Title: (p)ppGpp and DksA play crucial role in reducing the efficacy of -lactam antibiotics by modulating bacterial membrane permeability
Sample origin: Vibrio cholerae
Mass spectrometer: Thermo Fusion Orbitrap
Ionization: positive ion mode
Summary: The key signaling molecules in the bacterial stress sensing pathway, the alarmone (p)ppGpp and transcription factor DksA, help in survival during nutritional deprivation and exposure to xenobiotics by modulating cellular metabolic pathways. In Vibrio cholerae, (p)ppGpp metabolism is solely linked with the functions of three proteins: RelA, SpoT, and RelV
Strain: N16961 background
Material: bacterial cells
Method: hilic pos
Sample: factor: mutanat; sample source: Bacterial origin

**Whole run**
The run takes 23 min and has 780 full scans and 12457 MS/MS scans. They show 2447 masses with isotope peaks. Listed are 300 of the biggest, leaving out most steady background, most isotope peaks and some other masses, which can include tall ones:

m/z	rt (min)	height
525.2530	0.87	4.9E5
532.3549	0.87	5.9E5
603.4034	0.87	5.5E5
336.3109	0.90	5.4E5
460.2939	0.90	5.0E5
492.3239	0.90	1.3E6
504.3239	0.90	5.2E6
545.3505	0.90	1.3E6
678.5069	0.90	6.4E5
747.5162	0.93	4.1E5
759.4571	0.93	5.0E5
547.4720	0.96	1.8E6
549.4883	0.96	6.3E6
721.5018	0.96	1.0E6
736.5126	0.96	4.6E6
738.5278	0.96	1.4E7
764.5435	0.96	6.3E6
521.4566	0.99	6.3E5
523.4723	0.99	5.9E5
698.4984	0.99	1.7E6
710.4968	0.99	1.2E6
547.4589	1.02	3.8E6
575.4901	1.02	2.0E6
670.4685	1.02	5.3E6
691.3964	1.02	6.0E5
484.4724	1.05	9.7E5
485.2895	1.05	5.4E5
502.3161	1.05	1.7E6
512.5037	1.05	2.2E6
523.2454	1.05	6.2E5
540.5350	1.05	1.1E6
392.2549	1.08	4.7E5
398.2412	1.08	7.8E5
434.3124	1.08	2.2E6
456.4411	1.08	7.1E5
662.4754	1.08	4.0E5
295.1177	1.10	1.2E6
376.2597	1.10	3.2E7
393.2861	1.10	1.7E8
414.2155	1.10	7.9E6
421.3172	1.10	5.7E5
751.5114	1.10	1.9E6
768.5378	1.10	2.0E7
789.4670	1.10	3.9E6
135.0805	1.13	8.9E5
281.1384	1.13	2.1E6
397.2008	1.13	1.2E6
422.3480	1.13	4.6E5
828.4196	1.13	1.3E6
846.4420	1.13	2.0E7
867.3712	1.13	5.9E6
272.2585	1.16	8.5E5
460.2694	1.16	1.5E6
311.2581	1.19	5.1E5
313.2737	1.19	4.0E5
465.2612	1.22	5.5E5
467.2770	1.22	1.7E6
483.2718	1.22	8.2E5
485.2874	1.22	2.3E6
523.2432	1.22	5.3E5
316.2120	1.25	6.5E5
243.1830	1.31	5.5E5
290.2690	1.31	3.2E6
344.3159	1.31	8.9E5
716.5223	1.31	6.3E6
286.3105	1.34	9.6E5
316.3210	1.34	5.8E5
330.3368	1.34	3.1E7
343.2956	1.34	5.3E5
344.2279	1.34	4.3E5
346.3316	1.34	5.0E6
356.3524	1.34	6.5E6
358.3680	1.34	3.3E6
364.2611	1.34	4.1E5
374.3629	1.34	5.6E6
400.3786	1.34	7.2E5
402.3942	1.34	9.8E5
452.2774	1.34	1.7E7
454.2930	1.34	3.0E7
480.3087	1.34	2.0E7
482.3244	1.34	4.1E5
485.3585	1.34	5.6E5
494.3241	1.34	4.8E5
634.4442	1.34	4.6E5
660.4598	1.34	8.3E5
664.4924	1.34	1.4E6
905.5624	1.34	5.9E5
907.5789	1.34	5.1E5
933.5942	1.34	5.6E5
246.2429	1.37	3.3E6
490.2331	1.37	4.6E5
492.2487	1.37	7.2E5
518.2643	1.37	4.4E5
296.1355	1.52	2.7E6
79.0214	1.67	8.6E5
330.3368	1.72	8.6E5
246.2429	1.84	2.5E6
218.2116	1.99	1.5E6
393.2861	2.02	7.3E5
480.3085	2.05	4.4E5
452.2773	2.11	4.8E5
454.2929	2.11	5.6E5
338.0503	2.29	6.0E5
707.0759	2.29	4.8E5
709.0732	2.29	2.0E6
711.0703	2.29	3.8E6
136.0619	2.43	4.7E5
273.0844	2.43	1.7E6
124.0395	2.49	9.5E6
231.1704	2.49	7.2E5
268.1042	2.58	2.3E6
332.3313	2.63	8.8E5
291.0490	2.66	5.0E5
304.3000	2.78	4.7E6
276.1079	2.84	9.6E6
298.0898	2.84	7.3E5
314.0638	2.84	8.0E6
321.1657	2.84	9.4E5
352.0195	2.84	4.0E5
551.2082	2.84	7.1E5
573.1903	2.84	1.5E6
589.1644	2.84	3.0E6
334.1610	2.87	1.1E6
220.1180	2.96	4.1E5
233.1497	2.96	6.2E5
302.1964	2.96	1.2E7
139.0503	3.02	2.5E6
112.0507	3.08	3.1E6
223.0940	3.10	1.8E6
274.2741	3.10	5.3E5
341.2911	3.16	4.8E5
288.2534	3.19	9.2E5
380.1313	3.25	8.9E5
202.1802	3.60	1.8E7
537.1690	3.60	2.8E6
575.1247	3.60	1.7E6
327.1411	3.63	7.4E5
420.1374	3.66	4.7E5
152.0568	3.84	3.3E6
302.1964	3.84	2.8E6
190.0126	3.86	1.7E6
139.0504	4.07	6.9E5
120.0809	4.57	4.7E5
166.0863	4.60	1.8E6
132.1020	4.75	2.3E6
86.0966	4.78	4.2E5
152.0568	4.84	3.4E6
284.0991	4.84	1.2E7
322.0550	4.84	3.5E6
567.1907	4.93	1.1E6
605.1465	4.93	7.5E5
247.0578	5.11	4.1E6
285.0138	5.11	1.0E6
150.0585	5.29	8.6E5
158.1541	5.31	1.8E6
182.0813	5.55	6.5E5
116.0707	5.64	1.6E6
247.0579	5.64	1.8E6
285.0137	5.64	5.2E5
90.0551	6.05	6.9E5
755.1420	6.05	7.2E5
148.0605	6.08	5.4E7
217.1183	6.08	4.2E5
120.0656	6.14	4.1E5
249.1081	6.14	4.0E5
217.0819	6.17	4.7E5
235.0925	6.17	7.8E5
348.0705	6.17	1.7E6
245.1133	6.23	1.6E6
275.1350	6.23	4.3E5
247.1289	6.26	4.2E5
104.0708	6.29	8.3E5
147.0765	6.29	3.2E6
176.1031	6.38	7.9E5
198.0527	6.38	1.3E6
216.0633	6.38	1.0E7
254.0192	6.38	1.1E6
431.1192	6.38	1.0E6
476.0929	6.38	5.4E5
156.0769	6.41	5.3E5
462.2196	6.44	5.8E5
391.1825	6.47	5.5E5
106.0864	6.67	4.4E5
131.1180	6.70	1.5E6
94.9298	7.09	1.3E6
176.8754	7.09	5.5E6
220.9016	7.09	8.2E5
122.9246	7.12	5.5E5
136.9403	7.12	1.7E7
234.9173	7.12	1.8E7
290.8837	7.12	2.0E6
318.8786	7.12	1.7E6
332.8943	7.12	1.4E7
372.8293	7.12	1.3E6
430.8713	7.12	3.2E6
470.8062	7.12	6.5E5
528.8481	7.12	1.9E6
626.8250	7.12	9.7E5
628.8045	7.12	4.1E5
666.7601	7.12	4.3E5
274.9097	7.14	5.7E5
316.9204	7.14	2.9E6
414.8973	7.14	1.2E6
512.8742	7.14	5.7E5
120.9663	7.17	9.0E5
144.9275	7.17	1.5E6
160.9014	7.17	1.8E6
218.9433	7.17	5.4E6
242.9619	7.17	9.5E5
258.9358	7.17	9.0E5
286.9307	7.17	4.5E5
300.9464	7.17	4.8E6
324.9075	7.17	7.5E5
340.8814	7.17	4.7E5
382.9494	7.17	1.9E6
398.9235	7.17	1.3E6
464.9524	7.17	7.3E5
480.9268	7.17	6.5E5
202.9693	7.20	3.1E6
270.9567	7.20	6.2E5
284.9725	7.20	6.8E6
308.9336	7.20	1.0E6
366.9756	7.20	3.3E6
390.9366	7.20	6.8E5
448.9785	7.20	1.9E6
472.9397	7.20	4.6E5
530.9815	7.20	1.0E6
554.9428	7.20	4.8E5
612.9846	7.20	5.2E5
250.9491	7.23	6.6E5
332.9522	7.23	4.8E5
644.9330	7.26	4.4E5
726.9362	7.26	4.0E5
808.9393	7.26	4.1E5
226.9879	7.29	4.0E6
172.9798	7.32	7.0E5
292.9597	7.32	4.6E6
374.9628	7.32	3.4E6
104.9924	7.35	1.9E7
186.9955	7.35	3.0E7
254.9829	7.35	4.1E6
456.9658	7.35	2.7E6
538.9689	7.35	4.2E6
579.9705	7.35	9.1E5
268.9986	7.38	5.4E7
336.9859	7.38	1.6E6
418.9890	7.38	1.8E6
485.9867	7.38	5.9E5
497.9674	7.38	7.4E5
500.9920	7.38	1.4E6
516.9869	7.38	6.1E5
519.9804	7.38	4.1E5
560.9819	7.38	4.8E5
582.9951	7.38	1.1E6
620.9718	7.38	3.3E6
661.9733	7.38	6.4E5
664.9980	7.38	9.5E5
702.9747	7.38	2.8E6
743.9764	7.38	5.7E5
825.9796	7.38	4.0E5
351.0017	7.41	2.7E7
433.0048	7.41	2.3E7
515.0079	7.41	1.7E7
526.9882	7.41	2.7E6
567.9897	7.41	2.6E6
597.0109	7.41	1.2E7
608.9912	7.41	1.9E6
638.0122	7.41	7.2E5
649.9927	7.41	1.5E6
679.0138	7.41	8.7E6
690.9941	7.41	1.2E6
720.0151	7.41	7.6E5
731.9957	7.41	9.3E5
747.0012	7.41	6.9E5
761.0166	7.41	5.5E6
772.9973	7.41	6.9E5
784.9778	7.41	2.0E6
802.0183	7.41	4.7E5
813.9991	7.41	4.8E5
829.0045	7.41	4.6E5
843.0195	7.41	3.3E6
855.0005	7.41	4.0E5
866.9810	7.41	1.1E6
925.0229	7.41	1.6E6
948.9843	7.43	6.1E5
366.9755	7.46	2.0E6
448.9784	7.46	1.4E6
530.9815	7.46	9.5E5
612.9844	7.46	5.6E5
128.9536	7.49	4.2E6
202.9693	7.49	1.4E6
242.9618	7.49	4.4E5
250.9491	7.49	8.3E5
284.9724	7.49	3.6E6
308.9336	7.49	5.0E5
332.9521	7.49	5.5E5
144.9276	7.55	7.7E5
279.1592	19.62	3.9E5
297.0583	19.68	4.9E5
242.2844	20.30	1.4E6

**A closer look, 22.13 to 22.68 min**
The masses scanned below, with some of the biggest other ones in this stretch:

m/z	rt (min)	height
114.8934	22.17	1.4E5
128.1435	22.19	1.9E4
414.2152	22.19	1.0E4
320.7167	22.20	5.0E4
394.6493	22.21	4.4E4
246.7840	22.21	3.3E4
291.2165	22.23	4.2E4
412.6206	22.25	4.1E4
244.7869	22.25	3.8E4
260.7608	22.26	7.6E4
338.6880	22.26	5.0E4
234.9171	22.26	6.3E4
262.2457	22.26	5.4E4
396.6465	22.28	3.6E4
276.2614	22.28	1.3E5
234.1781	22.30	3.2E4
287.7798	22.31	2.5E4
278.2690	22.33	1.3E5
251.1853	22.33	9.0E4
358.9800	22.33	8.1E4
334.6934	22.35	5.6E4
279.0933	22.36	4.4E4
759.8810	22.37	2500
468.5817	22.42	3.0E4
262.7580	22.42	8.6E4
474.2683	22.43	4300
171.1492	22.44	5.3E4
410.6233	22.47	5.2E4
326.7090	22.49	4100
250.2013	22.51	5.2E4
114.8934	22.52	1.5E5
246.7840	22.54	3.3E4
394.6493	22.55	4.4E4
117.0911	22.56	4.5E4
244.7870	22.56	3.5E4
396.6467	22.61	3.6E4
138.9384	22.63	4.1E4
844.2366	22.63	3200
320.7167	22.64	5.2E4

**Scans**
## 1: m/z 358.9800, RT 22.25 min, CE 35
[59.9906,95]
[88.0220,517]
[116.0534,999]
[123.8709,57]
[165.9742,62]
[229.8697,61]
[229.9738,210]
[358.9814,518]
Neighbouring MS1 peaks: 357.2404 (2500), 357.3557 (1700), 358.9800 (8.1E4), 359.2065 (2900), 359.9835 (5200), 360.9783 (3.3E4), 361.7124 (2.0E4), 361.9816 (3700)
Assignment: Reads as aluminium adduct ion (AlC15H8O7S+).

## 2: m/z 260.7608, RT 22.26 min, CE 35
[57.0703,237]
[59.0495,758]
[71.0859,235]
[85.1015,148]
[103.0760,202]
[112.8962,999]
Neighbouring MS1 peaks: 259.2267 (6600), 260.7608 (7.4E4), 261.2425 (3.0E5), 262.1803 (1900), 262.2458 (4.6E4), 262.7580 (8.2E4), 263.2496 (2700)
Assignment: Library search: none. Formula: undetermined. The spectrum may be mixed.

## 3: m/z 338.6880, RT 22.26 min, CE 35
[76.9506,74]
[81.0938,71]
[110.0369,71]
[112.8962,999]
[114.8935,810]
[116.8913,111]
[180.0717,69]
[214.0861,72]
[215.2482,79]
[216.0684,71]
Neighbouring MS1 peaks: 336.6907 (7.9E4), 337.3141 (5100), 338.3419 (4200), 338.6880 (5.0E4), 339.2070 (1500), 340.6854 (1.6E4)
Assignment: Likely inorganic or metal-containing ion. This scan alone may not settle the call.

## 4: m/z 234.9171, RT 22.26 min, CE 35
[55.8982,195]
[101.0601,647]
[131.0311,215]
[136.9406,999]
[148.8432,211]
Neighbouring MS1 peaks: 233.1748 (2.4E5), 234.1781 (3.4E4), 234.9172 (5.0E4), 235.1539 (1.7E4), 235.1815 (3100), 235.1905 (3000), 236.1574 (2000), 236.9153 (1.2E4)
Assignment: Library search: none. Formula: undetermined. Losses from the precursor: H3PO4 to 136.9406. The spectrum may be mixed.

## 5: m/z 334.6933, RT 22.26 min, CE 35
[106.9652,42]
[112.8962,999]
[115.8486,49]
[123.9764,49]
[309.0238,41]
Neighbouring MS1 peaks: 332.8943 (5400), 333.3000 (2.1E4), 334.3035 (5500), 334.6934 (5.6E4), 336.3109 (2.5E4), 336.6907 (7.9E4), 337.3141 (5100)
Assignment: Likely inorganic or metal-containing ion.

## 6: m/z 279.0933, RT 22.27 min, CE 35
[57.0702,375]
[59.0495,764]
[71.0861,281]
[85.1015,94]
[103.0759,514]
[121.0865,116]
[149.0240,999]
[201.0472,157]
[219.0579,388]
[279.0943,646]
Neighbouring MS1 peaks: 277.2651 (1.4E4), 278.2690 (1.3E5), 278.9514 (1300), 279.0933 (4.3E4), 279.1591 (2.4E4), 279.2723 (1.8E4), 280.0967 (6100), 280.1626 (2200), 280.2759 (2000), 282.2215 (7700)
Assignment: Ion formula probably C18H16OP+. The spectrum may be mixed.

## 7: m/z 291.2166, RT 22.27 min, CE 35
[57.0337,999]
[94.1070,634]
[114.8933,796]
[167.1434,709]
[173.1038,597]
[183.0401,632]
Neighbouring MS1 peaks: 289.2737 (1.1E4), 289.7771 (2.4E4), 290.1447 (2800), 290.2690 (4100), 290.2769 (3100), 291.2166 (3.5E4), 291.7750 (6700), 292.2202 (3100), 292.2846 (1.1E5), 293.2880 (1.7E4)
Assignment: Ion formula probably C15H31O5+. Some main peaks are unassigned, so the spectrum may be mixed.

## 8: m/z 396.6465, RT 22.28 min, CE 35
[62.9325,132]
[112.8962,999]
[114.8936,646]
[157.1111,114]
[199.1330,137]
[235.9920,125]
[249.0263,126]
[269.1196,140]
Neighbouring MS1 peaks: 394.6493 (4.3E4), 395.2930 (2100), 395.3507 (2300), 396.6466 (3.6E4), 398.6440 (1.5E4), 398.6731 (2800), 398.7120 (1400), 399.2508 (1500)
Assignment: Likely inorganic or metal-containing ion. This scan alone may not settle the call.

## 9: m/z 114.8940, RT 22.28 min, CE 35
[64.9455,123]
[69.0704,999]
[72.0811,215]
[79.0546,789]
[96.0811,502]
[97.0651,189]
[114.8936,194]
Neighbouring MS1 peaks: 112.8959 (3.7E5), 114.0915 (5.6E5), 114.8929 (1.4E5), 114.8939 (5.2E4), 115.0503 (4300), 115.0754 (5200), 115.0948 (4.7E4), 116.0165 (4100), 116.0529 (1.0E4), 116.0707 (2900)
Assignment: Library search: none. Formula: undetermined.

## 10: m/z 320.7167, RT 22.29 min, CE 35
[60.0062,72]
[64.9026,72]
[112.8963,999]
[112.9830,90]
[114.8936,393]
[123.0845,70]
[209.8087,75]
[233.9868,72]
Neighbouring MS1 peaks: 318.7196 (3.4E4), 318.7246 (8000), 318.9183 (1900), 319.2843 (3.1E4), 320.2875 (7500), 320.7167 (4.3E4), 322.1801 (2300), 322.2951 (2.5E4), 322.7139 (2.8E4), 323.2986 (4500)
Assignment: Likely inorganic or metal-containing ion.

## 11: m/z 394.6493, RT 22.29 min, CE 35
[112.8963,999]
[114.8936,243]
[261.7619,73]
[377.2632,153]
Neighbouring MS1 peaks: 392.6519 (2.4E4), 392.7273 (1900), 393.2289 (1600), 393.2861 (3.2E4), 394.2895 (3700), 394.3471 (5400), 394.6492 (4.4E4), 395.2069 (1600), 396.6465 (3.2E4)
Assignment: Likely inorganic or metal-containing ion. This scan alone may not settle the call.

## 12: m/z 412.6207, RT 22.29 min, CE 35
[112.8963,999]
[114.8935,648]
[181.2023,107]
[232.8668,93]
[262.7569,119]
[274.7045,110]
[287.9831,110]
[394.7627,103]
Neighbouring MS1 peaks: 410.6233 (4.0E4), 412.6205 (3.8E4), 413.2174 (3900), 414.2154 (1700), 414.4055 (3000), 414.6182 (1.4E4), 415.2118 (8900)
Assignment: Likely inorganic or metal-containing ion. This scan alone may not settle the call.

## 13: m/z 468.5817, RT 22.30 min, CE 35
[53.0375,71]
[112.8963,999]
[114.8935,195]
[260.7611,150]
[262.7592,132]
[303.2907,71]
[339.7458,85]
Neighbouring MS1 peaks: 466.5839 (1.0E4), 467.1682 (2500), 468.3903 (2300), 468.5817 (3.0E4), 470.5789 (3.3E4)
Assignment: Likely inorganic or metal-containing ion.

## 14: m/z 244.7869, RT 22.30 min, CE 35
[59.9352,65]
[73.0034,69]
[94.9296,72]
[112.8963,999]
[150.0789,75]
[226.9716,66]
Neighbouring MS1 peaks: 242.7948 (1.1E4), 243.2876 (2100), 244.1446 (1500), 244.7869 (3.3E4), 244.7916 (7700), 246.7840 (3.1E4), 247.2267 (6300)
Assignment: Likely inorganic or metal-containing ion.

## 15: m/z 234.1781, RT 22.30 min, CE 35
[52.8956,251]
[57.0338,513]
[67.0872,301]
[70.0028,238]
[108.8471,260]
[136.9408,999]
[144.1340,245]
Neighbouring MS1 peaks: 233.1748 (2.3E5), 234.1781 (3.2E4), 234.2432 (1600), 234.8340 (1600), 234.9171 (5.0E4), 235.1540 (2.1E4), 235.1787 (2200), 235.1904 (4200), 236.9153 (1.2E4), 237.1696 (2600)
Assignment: Ion formula probably C12H25O4+. The selected precursor is its M+1 isotope peak. The spectrum may be mixed.

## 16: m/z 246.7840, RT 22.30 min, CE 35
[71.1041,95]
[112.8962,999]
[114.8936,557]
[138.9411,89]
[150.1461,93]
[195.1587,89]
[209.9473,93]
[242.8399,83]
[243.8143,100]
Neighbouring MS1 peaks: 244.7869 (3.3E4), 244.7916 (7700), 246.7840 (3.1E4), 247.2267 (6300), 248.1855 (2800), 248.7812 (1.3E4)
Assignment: Likely inorganic or metal-containing ion.

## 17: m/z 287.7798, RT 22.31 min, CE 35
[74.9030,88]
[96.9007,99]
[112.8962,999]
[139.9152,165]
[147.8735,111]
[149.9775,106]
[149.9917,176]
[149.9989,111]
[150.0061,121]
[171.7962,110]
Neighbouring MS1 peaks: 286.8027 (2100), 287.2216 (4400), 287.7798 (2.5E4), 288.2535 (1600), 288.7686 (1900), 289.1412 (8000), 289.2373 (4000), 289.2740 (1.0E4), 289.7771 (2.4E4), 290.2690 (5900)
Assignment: Likely inorganic or metal-containing ion. This scan alone may not settle the call.

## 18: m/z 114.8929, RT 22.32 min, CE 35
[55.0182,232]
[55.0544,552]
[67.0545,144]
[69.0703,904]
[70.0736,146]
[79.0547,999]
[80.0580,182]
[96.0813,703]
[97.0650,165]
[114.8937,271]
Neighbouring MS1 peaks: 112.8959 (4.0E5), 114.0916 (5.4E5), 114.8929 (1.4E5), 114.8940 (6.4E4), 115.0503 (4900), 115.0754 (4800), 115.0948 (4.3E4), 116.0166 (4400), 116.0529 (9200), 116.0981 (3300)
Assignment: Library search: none. Formula: undetermined.

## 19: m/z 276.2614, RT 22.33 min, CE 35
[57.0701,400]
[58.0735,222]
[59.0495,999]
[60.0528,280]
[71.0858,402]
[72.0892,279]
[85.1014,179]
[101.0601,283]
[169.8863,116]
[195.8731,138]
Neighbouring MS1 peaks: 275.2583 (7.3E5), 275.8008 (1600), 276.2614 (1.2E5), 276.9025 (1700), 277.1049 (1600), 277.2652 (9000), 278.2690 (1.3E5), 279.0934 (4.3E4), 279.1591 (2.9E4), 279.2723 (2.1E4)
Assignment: Likely formula C16H34O3 ([M+H]+, ion C16H35O3+). The selected precursor is its M+1 isotope peak.

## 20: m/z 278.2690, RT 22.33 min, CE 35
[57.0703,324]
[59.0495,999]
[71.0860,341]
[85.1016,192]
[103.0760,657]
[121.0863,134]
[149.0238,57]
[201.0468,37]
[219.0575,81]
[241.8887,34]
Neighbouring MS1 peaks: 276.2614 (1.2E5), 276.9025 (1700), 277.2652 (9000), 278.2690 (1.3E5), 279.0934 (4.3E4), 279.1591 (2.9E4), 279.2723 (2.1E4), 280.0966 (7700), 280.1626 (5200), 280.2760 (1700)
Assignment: [M+NH4]+ of C15H32O3; a weak lead is 1-[2-(2-methoxyethoxy)ethoxy]decane, CCCCCCCCCCOCCOCCOC or something close to it. Likely class: Organooxygen compounds.
Fragment ions: m/z 57.0703 C4H9+; m/z 59.0495 C3H7O+; m/z 71.0860 C5H11+; m/z 85.1016 C6H13+; m/z 103.0760 C5H11O2+; m/z 121.0863 C5H13O3+

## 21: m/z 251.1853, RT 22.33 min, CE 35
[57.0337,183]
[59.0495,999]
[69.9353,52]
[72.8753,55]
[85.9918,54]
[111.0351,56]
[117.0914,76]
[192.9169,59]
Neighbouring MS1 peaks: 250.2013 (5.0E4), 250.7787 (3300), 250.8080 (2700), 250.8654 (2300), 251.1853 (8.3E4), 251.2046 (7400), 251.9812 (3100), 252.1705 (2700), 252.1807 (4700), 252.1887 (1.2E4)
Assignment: [M+H]+ of C12H26O5; a weak lead is Tetrapropylene glycol, CC(O)COC(C)COC(C)COC(C)CO or something close to it. Likely class: Organooxygen compounds.
Fragment ions: m/z 57.0337 C3H5O+; m/z 59.0495 C3H7O+; m/z 117.0914 C6H13O2+
Possible structures for C12H26O5 [M+H]+ (probability): Tetrapropylene glycol, CC(O)COC(C)COC(C)COC(C)CO, p=32%; CC(O)COCC(C)OC(C)COCC(C)O, p=7%; 1-[2-[2-(2-hydroxypropoxy)propoxy]propoxy]propan-2-ol, CC(O)COCC(C)OCC(C)OCC(C)O, p=6%; 3-[3-[3-(3-hydroxypropoxy)propoxy]propoxy]propan-1-ol, OCCCOCCCOCCCOCCCO, p=4%; not listed, p=51%

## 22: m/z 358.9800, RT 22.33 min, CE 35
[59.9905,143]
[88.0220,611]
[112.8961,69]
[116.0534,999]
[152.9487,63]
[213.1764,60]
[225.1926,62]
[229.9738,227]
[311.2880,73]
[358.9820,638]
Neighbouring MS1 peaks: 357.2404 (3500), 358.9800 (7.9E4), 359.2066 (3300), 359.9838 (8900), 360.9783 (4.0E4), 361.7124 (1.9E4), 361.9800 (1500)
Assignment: Reads as aluminium adduct ion (AlC15H8O7S+).

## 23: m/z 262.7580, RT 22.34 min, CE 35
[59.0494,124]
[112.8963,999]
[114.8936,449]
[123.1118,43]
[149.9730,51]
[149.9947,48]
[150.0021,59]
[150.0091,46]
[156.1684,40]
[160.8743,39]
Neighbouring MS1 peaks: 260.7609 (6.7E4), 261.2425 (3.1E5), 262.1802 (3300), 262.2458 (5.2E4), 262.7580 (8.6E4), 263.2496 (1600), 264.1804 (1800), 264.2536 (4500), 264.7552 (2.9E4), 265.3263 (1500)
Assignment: Likely inorganic or metal-containing ion. This scan alone may not settle the call.

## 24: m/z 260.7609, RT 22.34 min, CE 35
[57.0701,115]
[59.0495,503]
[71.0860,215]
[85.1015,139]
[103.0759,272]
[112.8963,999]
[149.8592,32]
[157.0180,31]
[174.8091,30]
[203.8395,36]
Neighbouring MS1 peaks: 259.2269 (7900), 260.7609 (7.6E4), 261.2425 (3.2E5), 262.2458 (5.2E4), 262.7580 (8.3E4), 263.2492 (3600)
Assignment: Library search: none. Formula: undetermined. The spectrum may be mixed.

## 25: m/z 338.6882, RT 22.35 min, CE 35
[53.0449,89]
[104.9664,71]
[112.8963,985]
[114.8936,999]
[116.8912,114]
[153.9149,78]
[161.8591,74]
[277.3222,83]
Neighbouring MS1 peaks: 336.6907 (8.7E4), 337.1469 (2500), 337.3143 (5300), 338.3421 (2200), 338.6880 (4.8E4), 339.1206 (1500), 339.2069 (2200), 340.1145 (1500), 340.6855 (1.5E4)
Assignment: Likely inorganic or metal-containing ion. This scan alone may not settle the call.

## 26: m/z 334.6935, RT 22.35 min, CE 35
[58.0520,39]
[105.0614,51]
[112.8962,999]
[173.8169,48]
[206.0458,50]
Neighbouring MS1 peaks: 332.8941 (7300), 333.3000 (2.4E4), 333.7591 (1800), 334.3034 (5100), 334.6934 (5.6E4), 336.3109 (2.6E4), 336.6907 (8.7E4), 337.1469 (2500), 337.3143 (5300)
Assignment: Likely inorganic or metal-containing ion.

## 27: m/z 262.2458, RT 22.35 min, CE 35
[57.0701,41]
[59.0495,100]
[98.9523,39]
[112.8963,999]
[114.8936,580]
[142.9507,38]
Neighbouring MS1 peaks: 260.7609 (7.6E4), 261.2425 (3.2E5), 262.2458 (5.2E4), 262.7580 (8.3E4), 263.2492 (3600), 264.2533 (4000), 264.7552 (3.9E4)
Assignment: The ion is C15H33O3+. The selected precursor is its M+1 isotope peak. The spectrum may be mixed.

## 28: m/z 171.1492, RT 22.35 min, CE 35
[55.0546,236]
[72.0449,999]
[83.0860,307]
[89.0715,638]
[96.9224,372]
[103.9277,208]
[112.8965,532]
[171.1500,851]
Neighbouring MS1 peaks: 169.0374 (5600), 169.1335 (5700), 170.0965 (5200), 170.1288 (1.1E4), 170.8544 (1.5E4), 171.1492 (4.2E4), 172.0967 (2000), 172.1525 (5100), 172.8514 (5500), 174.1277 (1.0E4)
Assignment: Tentatively 3-Cyclohexyl-1,1-dimethylurea, CN(C)C(=O)NC1CCCCC1 (C9H18N2O, [M+H]+).
Fragment ions: m/z 55.0546 C4H7+; m/z 72.0449 C3H6NO+; m/z 83.0860 C6H11+; m/z 89.0715 C3H9N2O+; m/z 171.1500 precursor
Possible structures for C9H18N2O [M+H]+ (probability): 3-Cyclohexyl-1,1-dimethylurea, CN(C)C(=O)NC1CCCCC1, p=59%; N,N,4,4,6-pentamethyl-5,6-dihydro-1,3-oxazin-2-amine, CC1CC(C)(C)N=C(N(C)C)O1, p=5%; not listed, p=36%

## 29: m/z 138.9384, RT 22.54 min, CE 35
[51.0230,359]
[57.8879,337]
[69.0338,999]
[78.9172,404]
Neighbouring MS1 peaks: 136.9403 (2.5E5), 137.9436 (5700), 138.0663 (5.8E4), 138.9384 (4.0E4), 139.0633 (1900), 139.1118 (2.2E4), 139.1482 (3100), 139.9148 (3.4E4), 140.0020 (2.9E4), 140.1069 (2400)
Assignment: Ion formula probably C4HClNaS+. This scan alone may not settle the call. Some main peaks are unassigned, so the spectrum may be mixed.

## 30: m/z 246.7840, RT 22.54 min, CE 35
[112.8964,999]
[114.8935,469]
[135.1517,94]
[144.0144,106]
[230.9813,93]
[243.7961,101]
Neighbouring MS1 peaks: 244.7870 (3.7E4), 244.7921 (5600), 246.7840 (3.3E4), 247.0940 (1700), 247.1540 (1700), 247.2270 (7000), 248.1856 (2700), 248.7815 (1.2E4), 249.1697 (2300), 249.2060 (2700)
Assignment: Likely inorganic or metal-containing ion.

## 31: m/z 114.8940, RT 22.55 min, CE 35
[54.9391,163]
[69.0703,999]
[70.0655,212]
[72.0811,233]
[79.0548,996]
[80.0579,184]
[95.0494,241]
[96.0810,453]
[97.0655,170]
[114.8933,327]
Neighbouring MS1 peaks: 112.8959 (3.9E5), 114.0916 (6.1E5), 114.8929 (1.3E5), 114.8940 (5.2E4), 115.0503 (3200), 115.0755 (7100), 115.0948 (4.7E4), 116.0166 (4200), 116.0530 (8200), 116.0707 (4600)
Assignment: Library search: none. Formula: undetermined.

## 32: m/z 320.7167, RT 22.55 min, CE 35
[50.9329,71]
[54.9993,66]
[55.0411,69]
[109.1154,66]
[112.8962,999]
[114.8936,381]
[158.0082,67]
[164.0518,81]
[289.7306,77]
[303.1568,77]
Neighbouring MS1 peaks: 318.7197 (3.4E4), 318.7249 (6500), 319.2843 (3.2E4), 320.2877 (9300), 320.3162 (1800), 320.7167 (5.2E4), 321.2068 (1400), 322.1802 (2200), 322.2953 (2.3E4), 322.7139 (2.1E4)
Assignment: Likely inorganic or metal-containing ion. This scan alone may not settle the call.

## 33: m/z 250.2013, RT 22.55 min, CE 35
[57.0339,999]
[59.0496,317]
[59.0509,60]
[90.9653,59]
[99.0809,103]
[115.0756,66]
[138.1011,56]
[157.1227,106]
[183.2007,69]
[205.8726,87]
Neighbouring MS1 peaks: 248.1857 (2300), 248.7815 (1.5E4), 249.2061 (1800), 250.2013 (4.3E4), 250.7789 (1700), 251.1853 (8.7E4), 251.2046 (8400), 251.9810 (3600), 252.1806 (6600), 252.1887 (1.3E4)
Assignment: Ion formula probably C12H28NO4+.
Fragment ions: m/z 57.0339 C3H5O+; m/z 59.0496 C3H7O+; m/z 99.0809 C6H11O+; m/z 115.0756 C6H11O2+; m/z 157.1227 C9H17O2+
Possible structures for C12H24O4 [M+NH4]+ (probability): C=CCOCC(C)OCC(C)OCC(C)O, p=31%; 2-[2-(2-prop-2-enoxypropoxy)propoxy]propan-1-ol, C=CCOC(C)COC(C)COC(C)CO, p=5%; not listed, p=64%

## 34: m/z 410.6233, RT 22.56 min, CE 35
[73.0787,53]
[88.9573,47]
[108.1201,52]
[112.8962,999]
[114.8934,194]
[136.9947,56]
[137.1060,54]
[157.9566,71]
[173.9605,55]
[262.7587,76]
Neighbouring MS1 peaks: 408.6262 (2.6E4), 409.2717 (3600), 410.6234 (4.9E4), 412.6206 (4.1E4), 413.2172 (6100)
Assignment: Likely inorganic or metal-containing ion. This scan alone may not settle the call.

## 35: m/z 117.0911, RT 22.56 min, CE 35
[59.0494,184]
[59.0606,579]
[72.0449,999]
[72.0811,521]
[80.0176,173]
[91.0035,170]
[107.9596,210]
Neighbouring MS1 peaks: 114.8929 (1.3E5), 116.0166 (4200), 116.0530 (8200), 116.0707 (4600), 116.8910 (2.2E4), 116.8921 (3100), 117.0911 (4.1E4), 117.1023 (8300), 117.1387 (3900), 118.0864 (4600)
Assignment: Ion formula probably C6H13O2+. Possibly formed in the source. Some main peaks are unassigned, so the spectrum may be mixed. The spectrum may be mixed.

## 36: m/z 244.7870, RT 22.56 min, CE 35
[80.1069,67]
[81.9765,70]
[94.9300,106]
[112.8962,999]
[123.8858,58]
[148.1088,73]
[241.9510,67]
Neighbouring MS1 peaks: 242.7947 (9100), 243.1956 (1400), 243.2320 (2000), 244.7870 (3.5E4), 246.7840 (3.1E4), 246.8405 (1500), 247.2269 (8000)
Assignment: Likely inorganic or metal-containing ion. This scan alone may not settle the call.

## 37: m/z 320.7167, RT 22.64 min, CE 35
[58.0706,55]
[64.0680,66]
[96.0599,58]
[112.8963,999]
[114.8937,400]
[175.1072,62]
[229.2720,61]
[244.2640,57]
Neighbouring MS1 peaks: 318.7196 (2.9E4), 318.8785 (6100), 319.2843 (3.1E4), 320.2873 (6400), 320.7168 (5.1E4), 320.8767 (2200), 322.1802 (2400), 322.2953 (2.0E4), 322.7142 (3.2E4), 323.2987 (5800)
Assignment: Likely inorganic or metal-containing ion.

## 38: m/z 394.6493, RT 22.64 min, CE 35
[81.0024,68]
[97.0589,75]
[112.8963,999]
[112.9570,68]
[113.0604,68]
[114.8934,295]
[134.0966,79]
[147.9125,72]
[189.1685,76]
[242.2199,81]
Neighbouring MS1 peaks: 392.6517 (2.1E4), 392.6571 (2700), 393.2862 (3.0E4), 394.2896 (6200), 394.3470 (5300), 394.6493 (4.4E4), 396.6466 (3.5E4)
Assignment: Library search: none. Formula: undetermined.

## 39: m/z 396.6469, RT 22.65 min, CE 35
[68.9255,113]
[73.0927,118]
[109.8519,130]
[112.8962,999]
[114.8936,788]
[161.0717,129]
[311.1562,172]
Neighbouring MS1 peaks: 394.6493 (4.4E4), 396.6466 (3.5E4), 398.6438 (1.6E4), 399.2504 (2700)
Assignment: Likely inorganic or metal-containing ion.

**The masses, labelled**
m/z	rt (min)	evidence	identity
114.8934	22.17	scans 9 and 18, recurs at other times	unknown (perhaps background, or a peak's tail)
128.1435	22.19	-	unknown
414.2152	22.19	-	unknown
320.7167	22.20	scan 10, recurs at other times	probably an inorganic or metal-containing ion (perhaps background, or a peak's tail)
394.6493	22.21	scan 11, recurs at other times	probably an inorganic or metal-containing ion (perhaps background, or a peak's tail)
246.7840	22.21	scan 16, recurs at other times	probably an inorganic or metal-containing ion (perhaps background, or a peak's tail)
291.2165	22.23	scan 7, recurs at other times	tentatively C15H31O5+ (the spectrum may be mixed) (perhaps background, or a peak's tail)
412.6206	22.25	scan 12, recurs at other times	probably an inorganic or metal-containing ion (perhaps background, or a peak's tail)
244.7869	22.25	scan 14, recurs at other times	probably an inorganic or metal-containing ion (perhaps background, or a peak's tail)
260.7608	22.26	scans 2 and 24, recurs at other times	unknown (perhaps background, or a peak's tail)
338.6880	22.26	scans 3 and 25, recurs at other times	probably an inorganic or metal-containing ion (perhaps background, or a peak's tail)
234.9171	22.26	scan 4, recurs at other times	unknown (perhaps background, or a peak's tail)
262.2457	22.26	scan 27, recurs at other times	perhaps an isotope peak of C15H33O3+ (perhaps background, or a peak's tail)
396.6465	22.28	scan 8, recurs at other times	probably an inorganic or metal-containing ion (perhaps background, or a peak's tail)
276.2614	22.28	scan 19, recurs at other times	perhaps an isotope peak of C16H35O3+ (perhaps background, or a peak's tail)
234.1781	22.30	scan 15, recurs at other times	perhaps an isotope peak of C12H25O4+ (perhaps background, or a peak's tail)
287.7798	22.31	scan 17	probably an inorganic or metal-containing ion
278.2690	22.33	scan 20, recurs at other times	tentatively 1-[2-(2-methoxyethoxy)ethoxy]decane or an isomer, C15H32O3 [M+NH4]+, usually a lab contaminant (perhaps background, or a peak's tail)
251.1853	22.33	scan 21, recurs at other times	tentatively Tetrapropylene glycol or an isomer, C12H26O5 [M+H]+, usually a lab contaminant (perhaps background, or a peak's tail)
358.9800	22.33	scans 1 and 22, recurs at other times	probably an aluminium adduct ion (perhaps background, or a peak's tail)
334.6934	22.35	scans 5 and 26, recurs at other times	probably an inorganic or metal-containing ion (perhaps background, or a peak's tail)
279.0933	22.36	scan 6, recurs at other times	tentatively C18H16OP+ (the spectrum may be mixed) (perhaps background, or a peak's tail)
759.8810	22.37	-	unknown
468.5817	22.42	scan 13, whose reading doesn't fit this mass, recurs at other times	unknown (perhaps background, or a peak's tail)
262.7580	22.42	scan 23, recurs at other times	probably an inorganic or metal-containing ion (perhaps background, or a peak's tail)
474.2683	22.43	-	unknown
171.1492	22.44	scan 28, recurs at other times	tentatively 3-Cyclohexyl-1,1-dimethylurea, C9H18N2O [M+H]+ (perhaps background, or a peak's tail)
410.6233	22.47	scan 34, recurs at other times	probably an inorganic or metal-containing ion (perhaps background, or a peak's tail)
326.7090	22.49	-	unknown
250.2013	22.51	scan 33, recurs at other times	tentatively C12H28NO4+ (perhaps background, or a peak's tail)
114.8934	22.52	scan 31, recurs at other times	unknown (perhaps background, or a peak's tail)
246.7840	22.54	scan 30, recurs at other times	probably an inorganic or metal-containing ion (perhaps background, or a peak's tail)
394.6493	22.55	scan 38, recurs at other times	unknown (perhaps background, or a peak's tail)
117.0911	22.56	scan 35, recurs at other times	tentatively C6H13O2+ (the spectrum may be mixed) (perhaps background, or a peak's tail)
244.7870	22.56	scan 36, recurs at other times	probably an inorganic or metal-containing ion (perhaps background, or a peak's tail)
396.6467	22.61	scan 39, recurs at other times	probably an inorganic or metal-containing ion (perhaps background, or a peak's tail)
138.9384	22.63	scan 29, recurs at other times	tentatively C4HClNaS+ (the spectrum may be mixed) (perhaps background, or a peak's tail)
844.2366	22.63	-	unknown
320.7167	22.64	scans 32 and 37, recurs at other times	probably an inorganic or metal-containing ion (perhaps background, or a peak's tail)